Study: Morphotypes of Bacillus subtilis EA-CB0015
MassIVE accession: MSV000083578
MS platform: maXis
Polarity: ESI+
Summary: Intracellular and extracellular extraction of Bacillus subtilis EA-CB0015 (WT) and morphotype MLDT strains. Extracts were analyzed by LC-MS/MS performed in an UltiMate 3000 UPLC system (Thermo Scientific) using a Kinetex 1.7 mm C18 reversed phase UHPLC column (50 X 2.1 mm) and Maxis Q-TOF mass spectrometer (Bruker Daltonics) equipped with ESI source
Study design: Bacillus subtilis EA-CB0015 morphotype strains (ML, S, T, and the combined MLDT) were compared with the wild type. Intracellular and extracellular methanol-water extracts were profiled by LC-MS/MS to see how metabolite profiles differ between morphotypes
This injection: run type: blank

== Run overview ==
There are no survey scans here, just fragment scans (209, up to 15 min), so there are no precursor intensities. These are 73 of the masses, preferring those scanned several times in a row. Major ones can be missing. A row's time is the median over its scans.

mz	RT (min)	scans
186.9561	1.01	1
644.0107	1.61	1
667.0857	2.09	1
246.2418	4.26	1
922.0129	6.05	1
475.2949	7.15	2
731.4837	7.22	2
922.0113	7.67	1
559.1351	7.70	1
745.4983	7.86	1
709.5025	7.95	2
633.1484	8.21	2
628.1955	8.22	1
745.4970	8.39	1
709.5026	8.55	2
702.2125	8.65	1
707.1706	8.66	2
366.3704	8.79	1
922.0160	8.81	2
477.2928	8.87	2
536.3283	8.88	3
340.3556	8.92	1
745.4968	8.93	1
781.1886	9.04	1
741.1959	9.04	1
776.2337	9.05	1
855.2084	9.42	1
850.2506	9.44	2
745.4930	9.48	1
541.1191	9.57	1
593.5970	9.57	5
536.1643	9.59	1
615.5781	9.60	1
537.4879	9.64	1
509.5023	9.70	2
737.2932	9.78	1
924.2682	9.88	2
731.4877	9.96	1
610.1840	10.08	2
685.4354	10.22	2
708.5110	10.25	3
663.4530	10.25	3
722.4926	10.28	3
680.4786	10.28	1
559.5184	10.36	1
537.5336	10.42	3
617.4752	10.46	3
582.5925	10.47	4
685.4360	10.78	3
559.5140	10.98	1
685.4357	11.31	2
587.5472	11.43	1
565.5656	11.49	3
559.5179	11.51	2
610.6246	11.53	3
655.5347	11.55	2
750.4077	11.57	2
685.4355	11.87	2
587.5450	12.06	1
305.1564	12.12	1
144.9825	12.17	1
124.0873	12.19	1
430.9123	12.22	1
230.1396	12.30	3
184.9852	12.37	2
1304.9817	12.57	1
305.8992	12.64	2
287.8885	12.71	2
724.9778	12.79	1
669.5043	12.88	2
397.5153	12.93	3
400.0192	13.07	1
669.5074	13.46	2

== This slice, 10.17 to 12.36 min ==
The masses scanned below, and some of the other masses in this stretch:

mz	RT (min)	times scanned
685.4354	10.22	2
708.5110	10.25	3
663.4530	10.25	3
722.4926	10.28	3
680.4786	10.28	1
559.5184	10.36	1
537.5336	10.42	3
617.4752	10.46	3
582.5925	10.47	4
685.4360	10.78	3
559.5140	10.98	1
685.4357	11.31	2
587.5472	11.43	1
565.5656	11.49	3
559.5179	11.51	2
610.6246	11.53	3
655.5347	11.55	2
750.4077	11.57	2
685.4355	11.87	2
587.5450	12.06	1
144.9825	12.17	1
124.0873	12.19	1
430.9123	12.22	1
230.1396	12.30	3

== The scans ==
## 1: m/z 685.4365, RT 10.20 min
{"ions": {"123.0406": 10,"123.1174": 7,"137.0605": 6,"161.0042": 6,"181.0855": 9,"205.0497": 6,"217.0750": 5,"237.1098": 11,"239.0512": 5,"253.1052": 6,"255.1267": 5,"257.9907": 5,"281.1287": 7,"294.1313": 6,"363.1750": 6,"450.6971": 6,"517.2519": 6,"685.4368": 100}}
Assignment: Tentative composition C42H63NaO4P+. Another ion of the same compound would help confirm this.

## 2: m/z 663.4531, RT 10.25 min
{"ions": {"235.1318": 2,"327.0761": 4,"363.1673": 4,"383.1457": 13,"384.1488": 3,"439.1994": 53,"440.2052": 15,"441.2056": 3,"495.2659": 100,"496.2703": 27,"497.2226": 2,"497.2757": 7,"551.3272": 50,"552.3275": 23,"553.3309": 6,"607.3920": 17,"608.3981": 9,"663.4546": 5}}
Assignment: [M+H]+, C42H63O4P, CC(C)(C)c1ccc(OP(=O)(Oc2ccc(C(C)(C)C)cc2C(C)(C)C)Oc2ccc(C(C)(C)C)cc2C(C)(C)C)c(C(C)(C)C)c1, Tris(2,4-di-tert-butylphenyl)phosphate [level 2]. (Organic acids and derivatives > Organic phosphoric acids and derivatives).
Peak assignments:
- 663.4546 C42H64O4P+ precursor
- 607.3920 C38H56O4P+ (C4H8 lost)
- 551.3272 C34H48O4P+ (C8H16 lost)
- 495.2659 C30H40O4P+ (C12H24 lost)
- 327.0761 C18H16O4P+

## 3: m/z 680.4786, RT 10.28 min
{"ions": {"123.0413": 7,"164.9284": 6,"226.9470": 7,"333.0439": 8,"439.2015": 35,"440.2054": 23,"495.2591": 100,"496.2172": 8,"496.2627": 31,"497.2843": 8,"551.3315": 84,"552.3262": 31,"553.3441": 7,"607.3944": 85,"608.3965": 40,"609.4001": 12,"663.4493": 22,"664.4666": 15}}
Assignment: Appears at about the same time as scan 2, and together they fit one molecule, C42H63O4P, as [M+H]+ there and [M+NH4]+ here. The ion is then C42H67NO4P+.
Peak assignments:
- 607.3944 C38H56O4P+ (C4H11N lost)
- 553.3441 C34H50O4P+ (C8H17N lost)
- 552.3262 C33H47NO4P+ (C9H20 lost)
- 551.3315 C34H48O4P+ (C8H19N lost)
- 497.2843 C30H42O4P+ (C12H25N lost)
- 439.2015 C26H32O4P+

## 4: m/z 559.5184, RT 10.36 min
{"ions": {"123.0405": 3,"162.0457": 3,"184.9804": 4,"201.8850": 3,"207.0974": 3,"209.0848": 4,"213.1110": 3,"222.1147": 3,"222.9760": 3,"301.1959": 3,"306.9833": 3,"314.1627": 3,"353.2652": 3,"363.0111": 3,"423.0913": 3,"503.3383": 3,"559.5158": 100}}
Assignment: Ion formula C34H68N2NaO2+; adduct and structure open. Another ion of the same compound would help confirm this.

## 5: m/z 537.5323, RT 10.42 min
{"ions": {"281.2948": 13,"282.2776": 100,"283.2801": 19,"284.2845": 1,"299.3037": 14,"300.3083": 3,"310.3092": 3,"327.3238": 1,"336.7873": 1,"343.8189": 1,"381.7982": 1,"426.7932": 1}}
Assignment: Tentatively N-[2-(hexadecanoylamino)ethyl]hexadecanamide, CCCCCCCCCCCCCCCC(=O)NCCNC(=O)CCCCCCCCCCCCCCC or a related isomer (C34H68N2O2, [M+H]+). (p = 0.68). Class: Fatty Acyls.
Peak assignments:
- 282.2776 C18H36NO+
- 281.2948 C18H37N2+

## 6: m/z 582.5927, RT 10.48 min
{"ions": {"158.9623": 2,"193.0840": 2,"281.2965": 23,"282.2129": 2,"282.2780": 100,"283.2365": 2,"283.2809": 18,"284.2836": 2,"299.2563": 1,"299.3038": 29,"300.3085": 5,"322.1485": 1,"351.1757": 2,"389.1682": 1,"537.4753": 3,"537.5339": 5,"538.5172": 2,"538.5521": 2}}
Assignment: Tentatively N-[2-(hexadecanoylamino)ethyl]octadecanamide, CCCCCCCCCCCCCCCCCC(=O)NCCNC(=O)CCCCCCCCCCCCCCC or a related isomer (C36H72N2O2, [M+NH4]+). (p = 0.70).
Peak assignments:
- 537.5339 C34H69N2O2+ (C2H7N lost)
- 299.3038 C18H39N2O+
- 282.2780 C18H36NO+
- 281.2965 C18H37N2+

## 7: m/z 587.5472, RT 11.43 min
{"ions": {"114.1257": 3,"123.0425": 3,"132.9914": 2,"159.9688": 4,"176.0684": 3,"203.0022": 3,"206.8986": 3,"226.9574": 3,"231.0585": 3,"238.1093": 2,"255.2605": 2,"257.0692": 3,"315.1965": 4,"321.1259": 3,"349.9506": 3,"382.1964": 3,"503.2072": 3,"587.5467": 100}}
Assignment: Ion formula C36H72N2NaO2+; adduct and structure open. Another ion of the same compound would help confirm this.

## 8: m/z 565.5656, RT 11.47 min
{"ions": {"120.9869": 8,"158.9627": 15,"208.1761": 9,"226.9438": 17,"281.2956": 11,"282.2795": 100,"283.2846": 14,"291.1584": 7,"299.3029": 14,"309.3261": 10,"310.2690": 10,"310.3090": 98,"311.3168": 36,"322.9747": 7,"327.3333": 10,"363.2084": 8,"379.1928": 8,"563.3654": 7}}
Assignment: Tentatively N-[2-(hexadecanoylamino)ethyl]octadecanamide, CCCCCCCCCCCCCCCCCC(=O)NCCNC(=O)CCCCCCCCCCCCCCC or a related isomer (C36H72N2O2, [M+H]+). A better scan would help confirm this. (p = 0.69).
Peak assignments:
- 310.3090 C20H40NO+
- 309.3261 C20H41N2+
- 282.2795 C18H36NO+
- 281.2956 C18H37N2+

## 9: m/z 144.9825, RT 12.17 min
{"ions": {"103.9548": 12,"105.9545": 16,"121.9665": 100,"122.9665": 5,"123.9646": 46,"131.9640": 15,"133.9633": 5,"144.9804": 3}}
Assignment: Likely inorganic or metal-containing ion. (p = 0.80)

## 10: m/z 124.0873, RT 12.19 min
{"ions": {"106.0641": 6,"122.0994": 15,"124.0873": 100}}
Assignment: Ion formula C6H10N3+; adduct and structure open. A better scan would help confirm this.

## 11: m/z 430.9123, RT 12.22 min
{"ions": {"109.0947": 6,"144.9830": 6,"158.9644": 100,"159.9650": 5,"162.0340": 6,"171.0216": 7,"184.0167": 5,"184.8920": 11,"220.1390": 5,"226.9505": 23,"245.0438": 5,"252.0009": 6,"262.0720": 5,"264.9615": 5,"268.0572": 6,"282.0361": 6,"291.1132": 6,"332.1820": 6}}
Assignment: Likely salt cluster ion. A better scan would help confirm this. (p = 0.78)

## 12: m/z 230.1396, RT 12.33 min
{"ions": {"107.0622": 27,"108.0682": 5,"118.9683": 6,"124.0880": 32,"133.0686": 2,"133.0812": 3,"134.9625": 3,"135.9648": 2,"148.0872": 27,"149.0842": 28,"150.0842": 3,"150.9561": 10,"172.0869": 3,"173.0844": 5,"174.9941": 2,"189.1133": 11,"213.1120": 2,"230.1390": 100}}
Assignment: Tentative composition C12H16N5+. A better scan would help confirm this.

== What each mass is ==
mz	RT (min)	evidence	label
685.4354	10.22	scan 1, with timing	probably [M+Na]+ of the molecule that gives 663.4530 (putatively Tris(2,4-di-tert-butylphenyl)phosphate), usually a lab contaminant
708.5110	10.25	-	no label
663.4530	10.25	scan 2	putatively Tris(2,4-di-tert-butylphenyl)phosphate, C42H63O4P [M+H]+, usually a lab contaminant
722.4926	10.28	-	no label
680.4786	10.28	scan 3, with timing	probably [M+NH4]+ of the molecule that gives 663.4530 (putatively Tris(2,4-di-tert-butylphenyl)phosphate), usually a lab contaminant
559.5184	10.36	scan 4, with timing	probably [M+Na]+ of the molecule that gives 537.5336 (tentatively N-[2-(hexadecanoylamino)ethyl]hexadecanamide or an isomer), usually a lab contaminant
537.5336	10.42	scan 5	tentatively N-[2-(hexadecanoylamino)ethyl]hexadecanamide or an isomer, C34H68N2O2 [M+H]+, usually a lab contaminant
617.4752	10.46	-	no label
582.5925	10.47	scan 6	tentatively N-[2-(hexadecanoylamino)ethyl]octadecanamide or an isomer, C36H72N2O2 [M+NH4]+, usually a lab contaminant
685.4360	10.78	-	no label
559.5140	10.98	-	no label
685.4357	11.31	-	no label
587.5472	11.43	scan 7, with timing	probably [M+Na]+ of the molecule that gives 565.5656 (tentatively N-[2-(hexadecanoylamino)ethyl]octadecanamide or an isomer), usually a lab contaminant
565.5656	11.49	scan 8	tentatively N-[2-(hexadecanoylamino)ethyl]octadecanamide or an isomer, C36H72N2O2 [M+H]+, usually a lab contaminant
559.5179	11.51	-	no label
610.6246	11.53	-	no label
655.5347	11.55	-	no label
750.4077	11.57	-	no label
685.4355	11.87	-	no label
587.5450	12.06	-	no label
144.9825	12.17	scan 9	probably an inorganic or metal-containing ion
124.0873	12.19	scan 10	probably C6H10N3+
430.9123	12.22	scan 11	probably a salt cluster ion
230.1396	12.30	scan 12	tentatively C12H16N5+

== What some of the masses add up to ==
- At 10.25 min, 3 masses probably come from one molecule, putatively Tris(2,4-di-tert-butylphenyl)phosphate (C42H63O4P), usually a lab contaminant: 663.4530 [M+H]+, 685.4354 [M+Na]+ and 680.4786 [M+NH4]+.
- At 10.42 min, 2 masses probably come from one molecule, tentatively N-[2-(hexadecanoylamino)ethyl]hexadecanamide or an isomer (C34H68N2O2), usually a lab contaminant: 537.5336 [M+H]+ and 559.5184 [M+Na]+.
- At 11.49 min, 2 masses probably come from one molecule, tentatively N-[2-(hexadecanoylamino)ethyl]octadecanamide or an isomer (C36H72N2O2), usually a lab contaminant: 565.5656 [M+H]+ and 587.5472 [M+Na]+.